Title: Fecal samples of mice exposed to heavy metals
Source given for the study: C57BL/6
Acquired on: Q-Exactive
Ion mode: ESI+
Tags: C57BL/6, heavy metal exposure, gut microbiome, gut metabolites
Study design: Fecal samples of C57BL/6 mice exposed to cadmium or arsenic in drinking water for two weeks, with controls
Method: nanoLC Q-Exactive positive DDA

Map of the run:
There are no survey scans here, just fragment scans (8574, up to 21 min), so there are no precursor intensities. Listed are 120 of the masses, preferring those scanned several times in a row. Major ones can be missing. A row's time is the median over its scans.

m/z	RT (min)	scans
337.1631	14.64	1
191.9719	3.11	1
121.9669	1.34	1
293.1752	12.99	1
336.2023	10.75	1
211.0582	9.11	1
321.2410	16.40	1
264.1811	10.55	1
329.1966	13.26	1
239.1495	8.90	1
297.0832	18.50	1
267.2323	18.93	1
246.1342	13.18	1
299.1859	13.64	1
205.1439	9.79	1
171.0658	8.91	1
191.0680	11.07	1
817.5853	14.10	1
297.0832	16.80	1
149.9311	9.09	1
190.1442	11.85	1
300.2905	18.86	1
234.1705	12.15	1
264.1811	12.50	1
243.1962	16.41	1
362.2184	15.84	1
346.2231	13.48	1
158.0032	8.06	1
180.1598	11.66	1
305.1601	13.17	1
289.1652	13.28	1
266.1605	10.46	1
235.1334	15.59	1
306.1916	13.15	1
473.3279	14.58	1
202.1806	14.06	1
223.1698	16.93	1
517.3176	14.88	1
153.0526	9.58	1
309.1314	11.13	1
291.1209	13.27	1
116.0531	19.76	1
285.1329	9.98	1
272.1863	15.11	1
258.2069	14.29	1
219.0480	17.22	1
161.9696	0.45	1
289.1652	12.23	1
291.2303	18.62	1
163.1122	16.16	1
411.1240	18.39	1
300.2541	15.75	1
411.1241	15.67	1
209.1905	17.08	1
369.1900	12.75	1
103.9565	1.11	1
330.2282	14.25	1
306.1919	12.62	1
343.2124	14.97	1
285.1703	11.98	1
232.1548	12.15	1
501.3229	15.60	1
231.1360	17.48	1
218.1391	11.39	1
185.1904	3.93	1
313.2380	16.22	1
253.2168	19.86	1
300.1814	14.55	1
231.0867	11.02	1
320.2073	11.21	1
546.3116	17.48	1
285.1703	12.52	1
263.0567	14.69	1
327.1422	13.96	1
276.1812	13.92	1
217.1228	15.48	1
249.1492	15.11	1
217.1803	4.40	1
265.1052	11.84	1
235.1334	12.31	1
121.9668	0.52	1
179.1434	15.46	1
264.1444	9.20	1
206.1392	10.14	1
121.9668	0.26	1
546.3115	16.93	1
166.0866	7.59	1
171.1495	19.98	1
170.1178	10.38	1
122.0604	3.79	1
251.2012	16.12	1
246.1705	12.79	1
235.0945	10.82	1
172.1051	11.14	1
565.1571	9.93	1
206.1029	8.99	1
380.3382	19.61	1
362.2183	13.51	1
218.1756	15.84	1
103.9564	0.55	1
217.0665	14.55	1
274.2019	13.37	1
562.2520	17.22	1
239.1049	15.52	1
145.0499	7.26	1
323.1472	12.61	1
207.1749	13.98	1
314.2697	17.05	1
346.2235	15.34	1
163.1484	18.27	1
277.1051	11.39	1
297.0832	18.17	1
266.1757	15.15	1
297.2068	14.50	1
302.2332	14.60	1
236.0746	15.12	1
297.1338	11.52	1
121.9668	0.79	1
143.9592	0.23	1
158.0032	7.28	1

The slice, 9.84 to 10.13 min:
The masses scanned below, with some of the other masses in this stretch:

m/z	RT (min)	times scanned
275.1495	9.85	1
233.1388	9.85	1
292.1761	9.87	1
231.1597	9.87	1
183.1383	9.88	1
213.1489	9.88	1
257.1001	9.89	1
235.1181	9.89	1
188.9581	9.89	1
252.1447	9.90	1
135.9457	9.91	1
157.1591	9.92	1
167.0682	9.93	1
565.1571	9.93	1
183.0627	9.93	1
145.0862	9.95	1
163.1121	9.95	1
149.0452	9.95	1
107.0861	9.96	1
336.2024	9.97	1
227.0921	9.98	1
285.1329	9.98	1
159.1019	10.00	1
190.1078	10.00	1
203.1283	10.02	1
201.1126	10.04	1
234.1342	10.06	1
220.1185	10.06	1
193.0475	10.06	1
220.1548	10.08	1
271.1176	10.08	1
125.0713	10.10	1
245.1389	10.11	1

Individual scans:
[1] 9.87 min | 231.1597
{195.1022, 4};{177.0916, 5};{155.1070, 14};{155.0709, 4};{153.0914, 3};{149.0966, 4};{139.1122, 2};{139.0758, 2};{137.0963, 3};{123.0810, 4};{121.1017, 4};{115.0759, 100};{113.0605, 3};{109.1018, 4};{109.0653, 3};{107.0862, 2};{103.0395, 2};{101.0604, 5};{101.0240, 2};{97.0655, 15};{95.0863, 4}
C12H23O4+; most likely C12H22O4 as [M+H]+. No structure assigned. (p = 0.91).
Peak formulas, by exact mass:
m/z 95.0863 C7H11+ (loss of C5H12O4)
m/z 97.0655 C6H9O+ (loss of C6H14O3)
m/z 101.0604 C5H9O2+ (loss of C7H14O2)
m/z 115.0759 C6H11O2+ (loss of C6H12O2)
m/z 121.1017 C9H13+
m/z 155.1070 C9H15O2+ (loss of C3H8O2)

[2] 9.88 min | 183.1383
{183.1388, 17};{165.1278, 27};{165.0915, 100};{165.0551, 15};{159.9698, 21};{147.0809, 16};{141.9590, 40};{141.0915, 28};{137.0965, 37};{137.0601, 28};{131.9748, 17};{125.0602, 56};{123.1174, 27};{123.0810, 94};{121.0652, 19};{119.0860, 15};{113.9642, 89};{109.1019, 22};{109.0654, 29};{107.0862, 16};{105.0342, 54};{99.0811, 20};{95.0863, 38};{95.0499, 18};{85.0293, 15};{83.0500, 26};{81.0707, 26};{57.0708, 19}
C11H19O2+; most likely C11H18O2 as [M+H]+. No structure assigned. (p = 0.71).
Peak formulas, by exact mass:
m/z 57.0708 C4H9+ (loss of C7H10O2)
m/z 81.0707 C6H9+ (loss of C5H10O2)
m/z 83.0500 C5H7O+ (loss of C6H12O)
m/z 85.0293 C4H5O2+ (loss of C7H14)
m/z 95.0499 C6H7O+ (loss of C5H12O)
m/z 95.0863 C7H11+ (loss of C4H8O2)
m/z 99.0811 C6H11O+ (loss of C5H8O)
m/z 107.0862 C8H11+ (loss of C3H8O2)
m/z 109.0654 C7H9O+ (loss of C4H10O)
m/z 109.1019 C8H13+ (loss of C3H6O2)
m/z 119.0860 C9H11+
m/z 121.0652 C8H9O+
m/z 123.0810 C8H11O+ (loss of C3H8O)
m/z 123.1174 C9H15+ (loss of C2H4O2)
m/z 125.0602 C7H9O2+ (loss of C4H10)
m/z 137.0965 C9H13O+ (loss of C2H6O)
m/z 141.0915 C8H13O2+ (loss of C3H6)
m/z 165.1278 C11H17O+ (loss of H2O)
m/z 183.1388 C11H19O2+ (precursor)

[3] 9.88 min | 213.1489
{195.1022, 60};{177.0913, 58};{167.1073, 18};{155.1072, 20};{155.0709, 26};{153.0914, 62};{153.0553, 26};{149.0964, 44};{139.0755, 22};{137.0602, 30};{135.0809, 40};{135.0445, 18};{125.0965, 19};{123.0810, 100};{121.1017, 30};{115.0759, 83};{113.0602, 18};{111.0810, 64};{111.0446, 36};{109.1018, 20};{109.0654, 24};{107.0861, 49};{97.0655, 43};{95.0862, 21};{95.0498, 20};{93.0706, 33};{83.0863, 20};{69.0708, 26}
C12H21O3+; most likely C12H20O3 as [M+H]+. No structure assigned. (p = 0.74).
Peak formulas, by exact mass:
m/z 69.0708 C5H9+ (loss of C7H12O3)
m/z 83.0863 C6H11+ (loss of C6H10O3)
m/z 93.0706 C7H9+ (loss of C5H12O3)
m/z 95.0498 C6H7O+ (loss of C6H14O2)
m/z 95.0862 C7H11+ (loss of C5H10O3)
m/z 97.0655 C6H9O+ (loss of C6H12O2)
m/z 107.0861 C8H11+ (loss of C4H10O3)
m/z 109.0654 C7H9O+ (loss of C5H12O2)
m/z 109.1018 C8H13+ (loss of C4H8O3)
m/z 111.0446 C6H7O2+ (loss of C6H14O)
m/z 111.0810 C7H11O+ (loss of C5H10O2)
m/z 113.0602 C6H9O2+ (loss of C6H12O)
m/z 115.0759 C6H11O2+ (loss of C6H10O)
m/z 121.1017 C9H13+ (loss of C3H8O3)
m/z 123.0810 C8H11O+ (loss of C4H10O2)
m/z 125.0965 C8H13O+ (loss of C4H8O2)
m/z 135.0809 C9H11O+
m/z 139.0755 C8H11O2+ (loss of C4H10O)
m/z 149.0964 C10H13O+
m/z 153.0914 C9H13O2+ (loss of C3H8O)
m/z 155.0709 C8H11O3+ (loss of C4H10)
m/z 155.1072 C9H15O2+ (loss of C3H6O)
m/z 167.1073 C10H15O2+ (loss of C2H6O)

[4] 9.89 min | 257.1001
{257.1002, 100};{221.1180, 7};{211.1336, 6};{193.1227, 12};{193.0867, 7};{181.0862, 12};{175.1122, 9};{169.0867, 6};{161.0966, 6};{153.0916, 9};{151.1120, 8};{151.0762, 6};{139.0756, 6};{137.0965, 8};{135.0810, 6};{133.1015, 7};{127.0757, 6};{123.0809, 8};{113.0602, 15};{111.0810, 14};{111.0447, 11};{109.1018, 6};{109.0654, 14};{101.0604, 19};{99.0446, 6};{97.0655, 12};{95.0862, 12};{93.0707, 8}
Tentative composition C10H18NaO6+. Another ion of the same compound would help confirm this. (p = 0.82).
Peak formulas, by exact mass:
m/z 93.0707 C7H9+
m/z 95.0862 C7H11+ (loss of C3H7NaO6)
m/z 97.0655 C6H9O+ (loss of C4H9NaO5)
m/z 99.0446 C5H7O2+ (loss of C5H11NaO4)
m/z 101.0604 C5H9O2+ (loss of C5H9NaO4)
m/z 109.0654 C7H9O+
m/z 109.1018 C8H13+ (loss of C2H5NaO6)
m/z 111.0447 C6H7O2+
m/z 111.0810 C7H11O+ (loss of C3H7NaO5)
m/z 113.0602 C6H9O2+ (loss of C4H9NaO4)
m/z 123.0809 C8H11O+
m/z 127.0757 C7H11O2+ (loss of C3H7NaO4)
m/z 135.0810 C9H11O+
m/z 137.0965 C9H13O+
m/z 139.0756 C8H11O2+
m/z 151.0762 C9H11O2+
m/z 153.0916 C9H13O2+
m/z 169.0867 C9H13O3+
m/z 181.0862 C10H13O3+
m/z 257.1002 C10H18NaO6+ (precursor)

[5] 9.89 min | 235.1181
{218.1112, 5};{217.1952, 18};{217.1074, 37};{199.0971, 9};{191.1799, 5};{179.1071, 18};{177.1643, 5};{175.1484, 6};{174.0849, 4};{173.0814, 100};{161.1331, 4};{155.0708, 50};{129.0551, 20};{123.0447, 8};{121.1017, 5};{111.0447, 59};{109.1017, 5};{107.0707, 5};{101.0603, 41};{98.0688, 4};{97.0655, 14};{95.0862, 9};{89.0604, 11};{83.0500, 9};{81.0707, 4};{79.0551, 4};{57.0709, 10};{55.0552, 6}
[M+H]+ of C10H18O6; best candidate, uncertain: 6-[2-(2-hydroxyethoxy)ethoxy]-6-oxohexanoic acid, O=C(O)CCCCC(=O)OCCOCCO. (p = 0.50).
Peak formulas, by exact mass:
m/z 55.0552 C4H7+ (loss of C6H12O6)
m/z 57.0709 C4H9+ (loss of C6H10O6)
m/z 79.0551 C6H7+
m/z 81.0707 C6H9+ (loss of C4H10O6)
m/z 83.0500 C5H7O+ (loss of C5H12O5)
m/z 89.0604 C4H9O2+ (loss of C6H10O4)
m/z 95.0862 C7H11+ (loss of C3H8O6)
m/z 97.0655 C6H9O+ (loss of C4H10O5)
m/z 101.0603 C5H9O2+ (loss of C5H10O4)
m/z 107.0707 C4H11O3+ (loss of C6H8O3)
m/z 109.1017 C8H13+ (loss of C2H6O6)
m/z 111.0447 C6H7O2+
m/z 121.1017 C9H13+
m/z 123.0447 C7H7O2+
m/z 129.0551 C6H9O3+ (loss of C4H10O3)
m/z 155.0708 C8H11O3+
m/z 173.0814 C8H13O4+ (loss of C2H6O2)
m/z 199.0971 C10H15O4+ (loss of 2 H2O)
m/z 217.1074 C10H17O5+ (loss of H2O)
Chance of each structure for C10H18O6 [M+H]+:
6-[2-(2-hydroxyethoxy)ethoxy]-6-oxohexanoic acid, O=C(O)CCCCC(=O)OCCOCCO, p=0.50
bis(2-hydroxyethyl) hexanedioate, O=C(CCCCC(=O)OCCO)OCCO, p=0.18
something else, p=0.32

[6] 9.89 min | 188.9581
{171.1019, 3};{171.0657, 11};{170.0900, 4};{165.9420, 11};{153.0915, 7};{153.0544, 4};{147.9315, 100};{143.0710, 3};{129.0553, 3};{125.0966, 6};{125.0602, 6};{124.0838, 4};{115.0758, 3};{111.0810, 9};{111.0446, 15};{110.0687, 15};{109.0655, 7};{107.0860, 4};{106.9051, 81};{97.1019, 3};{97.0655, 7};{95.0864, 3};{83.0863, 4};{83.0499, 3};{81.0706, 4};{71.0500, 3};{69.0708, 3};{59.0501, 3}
No confident match or formula.

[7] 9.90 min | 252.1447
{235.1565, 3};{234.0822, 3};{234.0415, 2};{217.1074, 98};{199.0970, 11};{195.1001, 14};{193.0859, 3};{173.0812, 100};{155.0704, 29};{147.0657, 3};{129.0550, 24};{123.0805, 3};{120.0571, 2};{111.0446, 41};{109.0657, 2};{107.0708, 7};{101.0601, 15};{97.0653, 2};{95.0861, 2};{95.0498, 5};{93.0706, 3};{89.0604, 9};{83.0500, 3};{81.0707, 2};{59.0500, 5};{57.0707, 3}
Comes out with scan 5, and together they fit one molecule, C10H18O6, as [M+H]+ there and [M+NH4]+ here. [M+NH4]+ of C10H18O6; best candidate, uncertain: 6-[2-(2-hydroxyethoxy)ethoxy]-6-oxohexanoic acid, O=C(O)CCCCC(=O)OCCOCCO. (p = 0.62).
Peak formulas, by exact mass:
m/z 59.0500 C3H7O+ (loss of C7H15NO5)
m/z 89.0604 C4H9O2+ (loss of C6H13NO4)
m/z 95.0498 C6H7O+
m/z 101.0601 C5H9O2+ (loss of C5H13NO4)
m/z 107.0708 C4H11O3+ (loss of C6H11NO3)
m/z 111.0446 C6H7O2+
m/z 129.0550 C6H9O3+
m/z 155.0704 C8H11O3+
m/z 173.0812 C8H13O4+
m/z 199.0970 C10H15O4+ (loss of 2 H2O + NH3)
m/z 217.1074 C10H17O5+ (loss of H2O + NH3)
Chance of each structure for C10H18O6 [M+NH4]+:
6-[2-(2-hydroxyethoxy)ethoxy]-6-oxohexanoic acid, O=C(O)CCCCC(=O)OCCOCCO, p=0.62
bis(2-hydroxyethyl) hexanedioate, O=C(CCCCC(=O)OCCO)OCCO, p=0.15
something else, p=0.23

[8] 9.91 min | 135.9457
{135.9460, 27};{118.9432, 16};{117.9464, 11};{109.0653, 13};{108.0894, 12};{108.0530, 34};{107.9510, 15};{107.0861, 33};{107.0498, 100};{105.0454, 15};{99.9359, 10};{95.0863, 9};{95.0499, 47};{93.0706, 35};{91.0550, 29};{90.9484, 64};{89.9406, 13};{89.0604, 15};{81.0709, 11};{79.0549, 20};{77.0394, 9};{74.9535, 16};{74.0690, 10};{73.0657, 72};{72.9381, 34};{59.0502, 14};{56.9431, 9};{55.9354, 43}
Precursor loses CO to 107.9510, CH2O2 to 89.9406.

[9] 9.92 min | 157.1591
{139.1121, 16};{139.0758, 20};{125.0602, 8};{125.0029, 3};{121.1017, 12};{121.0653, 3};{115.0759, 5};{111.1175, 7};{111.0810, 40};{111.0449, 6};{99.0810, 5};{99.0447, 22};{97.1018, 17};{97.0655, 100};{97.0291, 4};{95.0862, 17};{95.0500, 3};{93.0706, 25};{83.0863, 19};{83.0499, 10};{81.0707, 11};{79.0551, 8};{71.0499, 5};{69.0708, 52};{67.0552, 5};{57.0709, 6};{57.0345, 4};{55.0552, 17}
The ion is C10H21O+. Much of the strong signal is not assigned to this ion.

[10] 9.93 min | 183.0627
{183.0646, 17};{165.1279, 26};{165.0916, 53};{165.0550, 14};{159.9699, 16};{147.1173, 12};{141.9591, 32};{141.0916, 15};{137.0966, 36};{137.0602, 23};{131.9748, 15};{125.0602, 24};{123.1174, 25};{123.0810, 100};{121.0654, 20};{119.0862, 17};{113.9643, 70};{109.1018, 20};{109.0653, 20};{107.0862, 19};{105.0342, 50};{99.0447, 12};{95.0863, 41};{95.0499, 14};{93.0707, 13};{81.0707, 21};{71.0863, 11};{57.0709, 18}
By mass alone: 99.0447 C5H7O2+, 81.0707 C6H9+, 71.0863 C5H11+, 57.0709 C4H9+.

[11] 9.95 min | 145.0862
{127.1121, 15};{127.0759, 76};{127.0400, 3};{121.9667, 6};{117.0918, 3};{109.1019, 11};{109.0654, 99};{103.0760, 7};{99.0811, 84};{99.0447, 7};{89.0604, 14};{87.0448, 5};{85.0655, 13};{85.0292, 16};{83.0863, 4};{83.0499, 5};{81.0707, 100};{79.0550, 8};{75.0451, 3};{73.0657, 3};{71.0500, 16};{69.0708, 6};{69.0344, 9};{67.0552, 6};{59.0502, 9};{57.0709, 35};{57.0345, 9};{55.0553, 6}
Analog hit: adipic acid | O=C(O)CCCCC(=O)O | [M+H]+ | delta -1.9793 | +CH2 -O. Formula C7H12O3, [M+H]+. The scaffold is a hypothesis.
Peak formulas, by exact mass:
m/z 55.0553 C4H7+ (loss of C3H6O3)
m/z 57.0345 C3H5O+ (loss of C4H8O2)
m/z 57.0709 C4H9+ (loss of C3H4O3)
m/z 59.0502 C3H7O+ (loss of C4H6O2)
m/z 73.0657 C4H9O+ (loss of C3H4O2)
m/z 81.0707 C6H9+ (loss of CH2O2 + H2O)
m/z 83.0499 C5H7O+ (loss of C2H6O2)
m/z 85.0292 C4H5O2+ (loss of C3H8O)
m/z 99.0811 C6H11O+ (loss of CH2O2)
m/z 109.0654 C7H9O+ (loss of 2 H2O)
m/z 127.0759 C7H11O2+ (loss of H2O)

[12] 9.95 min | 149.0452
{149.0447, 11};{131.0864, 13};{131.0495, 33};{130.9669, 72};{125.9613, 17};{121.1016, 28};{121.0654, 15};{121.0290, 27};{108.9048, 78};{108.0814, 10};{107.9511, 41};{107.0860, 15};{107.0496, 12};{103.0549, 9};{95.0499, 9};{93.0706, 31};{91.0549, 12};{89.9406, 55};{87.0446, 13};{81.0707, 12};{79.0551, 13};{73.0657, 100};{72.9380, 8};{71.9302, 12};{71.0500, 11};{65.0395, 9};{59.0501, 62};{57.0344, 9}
By mass alone: 95.0499 C6H7O+, 87.0446 C4H7O2+, 79.0551 C6H7+, 73.0657 C4H9O+, 71.0500 C4H7O+, 59.0501 C3H7O+, 57.0344 C3H5O+.

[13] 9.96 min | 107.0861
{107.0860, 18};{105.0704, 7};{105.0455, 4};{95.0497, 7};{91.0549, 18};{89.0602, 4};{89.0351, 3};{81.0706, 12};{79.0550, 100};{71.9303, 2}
Tentative composition C8H11+. (p = 0.82).
Peak formulas, by exact mass:
m/z 79.0550 C6H7+ (loss of C2H4)
m/z 81.0706 C6H9+ (loss of C2H2)
m/z 91.0549 C7H7+ (loss of CH4)
m/z 107.0860 C8H11+ (precursor)

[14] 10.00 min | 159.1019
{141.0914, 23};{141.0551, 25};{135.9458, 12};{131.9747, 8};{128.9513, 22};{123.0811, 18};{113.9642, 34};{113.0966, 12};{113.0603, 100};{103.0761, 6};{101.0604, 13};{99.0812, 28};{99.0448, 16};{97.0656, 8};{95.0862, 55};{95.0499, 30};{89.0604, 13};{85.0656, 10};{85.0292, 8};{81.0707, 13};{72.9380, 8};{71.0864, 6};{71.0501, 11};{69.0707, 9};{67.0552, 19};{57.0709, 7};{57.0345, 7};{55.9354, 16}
C8H15O3+; most likely C8H14O3 as [M+H]+. No structure assigned. (p = 0.96).
Peak formulas, by exact mass:
m/z 57.0345 C3H5O+ (loss of C5H10O2)
m/z 57.0709 C4H9+ (loss of C4H6O3)
m/z 67.0552 C5H7+ (loss of C3H8O3)
m/z 69.0707 C5H9+ (loss of C3H6O3)
m/z 71.0501 C4H7O+ (loss of C4H8O2)
m/z 71.0864 C5H11+ (loss of C3H4O3)
m/z 81.0707 C6H9+ (loss of C2H6O3)
m/z 85.0292 C4H5O2+ (loss of C4H10O)
m/z 85.0656 C5H9O+ (loss of C3H6O2)
m/z 89.0604 C4H9O2+ (loss of C4H6O)
m/z 95.0499 C6H7O+
m/z 95.0862 C7H11+ (loss of CH2O2 + H2O)
m/z 97.0656 C6H9O+ (loss of C2H6O2)
m/z 99.0448 C5H7O2+ (loss of C3H8O)
m/z 99.0812 C6H11O+ (loss of C2H4O2)
m/z 101.0604 C5H9O2+ (loss of C3H6O)
m/z 103.0761 C5H11O2+ (loss of C3H4O)
m/z 113.0603 C6H9O2+ (loss of C2H6O)
m/z 113.0966 C7H13O+ (loss of CH2O2)
m/z 123.0811 C8H11O+ (loss of 2 H2O)
m/z 141.0914 C8H13O2+ (loss of H2O)

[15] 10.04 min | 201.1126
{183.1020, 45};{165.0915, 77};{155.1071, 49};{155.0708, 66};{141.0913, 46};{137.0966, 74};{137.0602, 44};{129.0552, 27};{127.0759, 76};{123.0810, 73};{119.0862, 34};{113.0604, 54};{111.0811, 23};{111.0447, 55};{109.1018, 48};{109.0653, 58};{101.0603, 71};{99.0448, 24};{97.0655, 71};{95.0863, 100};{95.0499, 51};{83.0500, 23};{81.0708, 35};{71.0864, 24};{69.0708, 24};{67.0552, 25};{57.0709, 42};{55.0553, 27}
The ion is C10H17O4+. A better scan would help confirm this. (p = 0.96).
Peak formulas, by exact mass:
m/z 55.0553 C4H7+ (loss of C6H10O4)
m/z 57.0709 C4H9+ (loss of C6H8O4)
m/z 67.0552 C5H7+ (loss of C5H10O4)
m/z 69.0708 C5H9+ (loss of C5H8O4)
m/z 71.0864 C5H11+ (loss of C5H6O4)
m/z 81.0708 C6H9+ (loss of C4H8O4)
m/z 83.0500 C5H7O+ (loss of C5H10O3)
m/z 95.0499 C6H7O+ (loss of C4H10O3)
m/z 95.0863 C7H11+ (loss of C3H6O4)
m/z 97.0655 C6H9O+ (loss of C4H8O3)
m/z 99.0448 C5H7O2+ (loss of C5H10O2)
m/z 101.0603 C5H9O2+ (loss of C5H8O2)
m/z 109.0653 C7H9O+ (loss of C3H8O3)
m/z 109.1018 C8H13+ (loss of C2H4O4)
m/z 111.0447 C6H7O2+ (loss of C4H10O2)
m/z 111.0811 C7H11O+ (loss of C3H6O3)
m/z 113.0604 C6H9O2+ (loss of C4H8O2)
m/z 119.0862 C9H11+
m/z 123.0810 C8H11O+ (loss of C2H6O3)
m/z 127.0759 C7H11O2+ (loss of C3H6O2)
m/z 129.0552 C6H9O3+ (loss of C4H8O)
m/z 137.0602 C8H9O2+
m/z 137.0966 C9H13O+ (loss of CH2O2 + H2O)
m/z 141.0913 C8H13O2+ (loss of C2H4O2)
m/z 155.0708 C8H11O3+ (loss of C2H6O)
m/z 155.1071 C9H15O2+ (loss of CH2O2)
m/z 165.0915 C10H13O2+ (loss of 2 H2O)
m/z 183.1020 C10H15O3+ (loss of H2O)

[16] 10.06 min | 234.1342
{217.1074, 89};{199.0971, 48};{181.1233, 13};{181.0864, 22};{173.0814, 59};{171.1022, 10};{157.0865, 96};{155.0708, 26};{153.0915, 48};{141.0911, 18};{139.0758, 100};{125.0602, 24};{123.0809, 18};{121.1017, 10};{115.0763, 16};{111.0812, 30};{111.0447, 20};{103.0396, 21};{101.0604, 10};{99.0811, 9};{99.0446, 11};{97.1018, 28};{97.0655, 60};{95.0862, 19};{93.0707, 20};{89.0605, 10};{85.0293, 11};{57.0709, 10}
The ion is C10H20NO5+. (p = 1.00).
Peak formulas, by exact mass:
m/z 57.0709 C4H9+ (loss of C6H11NO5)
m/z 85.0293 C4H5O2+ (loss of C6H15NO3)
m/z 89.0605 C4H9O2+ (loss of C6H11NO3)
m/z 93.0707 C7H9+
m/z 95.0862 C7H11+ (loss of C3H9NO5)
m/z 97.0655 C6H9O+ (loss of C4H11NO4)
m/z 97.1018 C7H13+ (loss of C3H7NO5)
m/z 99.0446 C5H7O2+ (loss of C5H13NO3)
m/z 99.0811 C6H11O+ (loss of C4H9NO4)
m/z 101.0604 C5H9O2+ (loss of C5H11NO3)
m/z 103.0396 C4H7O3+ (loss of C6H13NO2)
m/z 111.0447 C6H7O2+
m/z 111.0812 C7H11O+ (loss of C3H9NO4)
m/z 115.0763 C6H11O2+ (loss of C4H9NO3)
m/z 121.1017 C9H13+
m/z 123.0809 C8H11O+
m/z 125.0602 C7H9O2+
m/z 139.0758 C8H11O2+
m/z 141.0911 C8H13O2+ (loss of C2H7NO3)
m/z 153.0915 C9H13O2+
m/z 155.0708 C8H11O3+
m/z 157.0865 C8H13O3+ (loss of C2H7NO2)
m/z 171.1022 C9H15O3+ (loss of CH5NO2)
m/z 173.0814 C8H13O4+ (loss of C2H7NO)
m/z 181.0864 C10H13O3+ (loss of 2 H2O + NH3)
m/z 199.0971 C10H15O4+ (loss of H2O + NH3)
m/z 217.1074 C10H17O5+ (loss of NH3)

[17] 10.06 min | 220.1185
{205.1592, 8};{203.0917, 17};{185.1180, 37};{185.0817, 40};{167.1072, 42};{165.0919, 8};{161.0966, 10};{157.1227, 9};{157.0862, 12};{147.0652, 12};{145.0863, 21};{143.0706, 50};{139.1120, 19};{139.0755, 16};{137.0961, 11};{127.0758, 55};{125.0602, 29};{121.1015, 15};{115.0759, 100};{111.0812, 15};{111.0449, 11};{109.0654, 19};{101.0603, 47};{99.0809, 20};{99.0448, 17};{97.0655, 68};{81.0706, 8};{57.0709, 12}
The ion is C9H18NO5+. (p = 1.00).
Peak formulas, by exact mass:
m/z 57.0709 C4H9+ (loss of C5H9NO5)
m/z 81.0706 C6H9+ (loss of C3H9NO5)
m/z 97.0655 C6H9O+ (loss of C3H9NO4)
m/z 99.0448 C5H7O2+ (loss of C4H11NO3)
m/z 99.0809 C6H11O+ (loss of C3H7NO4)
m/z 101.0603 C5H9O2+ (loss of C4H9NO3)
m/z 109.0654 C7H9O+
m/z 111.0449 C6H7O2+
m/z 111.0812 C7H11O+ (loss of C2H7NO4)
m/z 115.0759 C6H11O2+ (loss of C3H7NO3)
m/z 125.0602 C7H9O2+
m/z 127.0758 C7H11O2+ (loss of C2H7NO3)
m/z 139.0755 C8H11O2+
m/z 143.0706 C7H11O3+ (loss of C2H7NO2)
m/z 145.0863 C7H13O3+ (loss of C2H5NO2)
m/z 147.0652 C6H11O4+ (loss of C3H7NO)
m/z 157.0862 C8H13O3+ (loss of CH5NO2)
m/z 185.0817 C9H13O4+ (loss of H2O + NH3)
m/z 203.0917 C9H15O5+ (loss of NH3)

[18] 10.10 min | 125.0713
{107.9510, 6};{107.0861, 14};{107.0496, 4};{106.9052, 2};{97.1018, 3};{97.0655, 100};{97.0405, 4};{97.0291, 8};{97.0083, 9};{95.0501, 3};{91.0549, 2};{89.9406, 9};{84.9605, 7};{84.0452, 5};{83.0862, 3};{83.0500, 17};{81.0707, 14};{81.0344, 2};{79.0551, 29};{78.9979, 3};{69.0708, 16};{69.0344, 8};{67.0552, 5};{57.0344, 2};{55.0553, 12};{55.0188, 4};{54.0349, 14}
C6H9N2O+; most likely C6H8N2O as [M+H]+. No structure assigned.

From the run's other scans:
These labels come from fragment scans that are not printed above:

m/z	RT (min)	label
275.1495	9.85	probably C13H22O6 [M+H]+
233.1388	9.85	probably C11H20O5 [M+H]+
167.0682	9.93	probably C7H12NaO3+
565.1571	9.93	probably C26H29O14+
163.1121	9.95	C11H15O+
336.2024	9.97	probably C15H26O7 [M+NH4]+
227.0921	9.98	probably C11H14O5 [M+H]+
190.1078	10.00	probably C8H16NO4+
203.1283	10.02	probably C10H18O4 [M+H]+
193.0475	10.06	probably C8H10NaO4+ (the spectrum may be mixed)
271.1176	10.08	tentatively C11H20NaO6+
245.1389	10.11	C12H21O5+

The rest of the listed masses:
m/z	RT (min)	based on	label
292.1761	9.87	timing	probably [M+NH4]+ of the molecule that gives 275.1495 (C13H22O6)
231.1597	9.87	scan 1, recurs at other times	probably C12H22O4 [M+H]+ (perhaps background, or a peak's tail)
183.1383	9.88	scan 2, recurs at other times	probably C11H18O2 [M+H]+ (perhaps background, or a peak's tail)
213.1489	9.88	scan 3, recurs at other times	probably C12H20O3 [M+H]+ (perhaps background, or a peak's tail)
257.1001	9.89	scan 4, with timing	probably [M+Na]+ of the molecule that gives 235.1181 (C10H18O6), usually a lab contaminant
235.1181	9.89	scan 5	tentatively 6-[2-(2-hydroxyethoxy)ethoxy]-6-oxohexanoic acid, C10H18O6 [M+H]+, usually a lab contaminant
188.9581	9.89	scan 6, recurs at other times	not assigned (perhaps background, or a peak's tail)
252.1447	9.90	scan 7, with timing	probably [M+NH4]+ of the molecule that gives 235.1181 (C10H18O6), usually a lab contaminant
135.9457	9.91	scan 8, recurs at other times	not assigned (perhaps background, or a peak's tail)
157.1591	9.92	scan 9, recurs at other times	probably C10H21O+ (the spectrum may be mixed) (perhaps background, or a peak's tail)
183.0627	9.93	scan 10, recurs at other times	not assigned (perhaps background, or a peak's tail)
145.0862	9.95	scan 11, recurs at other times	probably C7H12O3 [M+H]+ (perhaps background, or a peak's tail)
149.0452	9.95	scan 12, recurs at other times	not assigned (perhaps background, or a peak's tail)
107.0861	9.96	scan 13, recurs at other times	tentatively C8H11+ (perhaps background, or a peak's tail)
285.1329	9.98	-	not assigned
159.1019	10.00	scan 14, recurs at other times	probably C8H14O3 [M+H]+ (perhaps background, or a peak's tail)
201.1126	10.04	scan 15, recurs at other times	probably C10H17O4+ (perhaps background, or a peak's tail)
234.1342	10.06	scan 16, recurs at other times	C10H20NO5+ (perhaps background, or a peak's tail)
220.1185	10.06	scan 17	C9H18NO5+
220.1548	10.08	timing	probably [M+NH4]+ of the molecule that gives 203.1283 (C10H18O4)
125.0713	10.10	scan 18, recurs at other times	probably C6H8N2O [M+H]+ (perhaps background, or a peak's tail)

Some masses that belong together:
- At 9.85 min, 2 masses probably come from one molecule, C13H22O6: 275.1495 [M+H]+ and 292.1761 [M+NH4]+.
- At 9.89 min, 3 masses probably come from one molecule, tentatively 6-[2-(2-hydroxyethoxy)ethoxy]-6-oxohexanoic acid (C10H18O6), usually a lab contaminant: 235.1181 [M+H]+, 257.1001 [M+Na]+ and 252.1447 [M+NH4]+.
- At 10.02 min, 2 masses probably come from one molecule, C10H18O4: 203.1283 [M+H]+ and 220.1548 [M+NH4]+.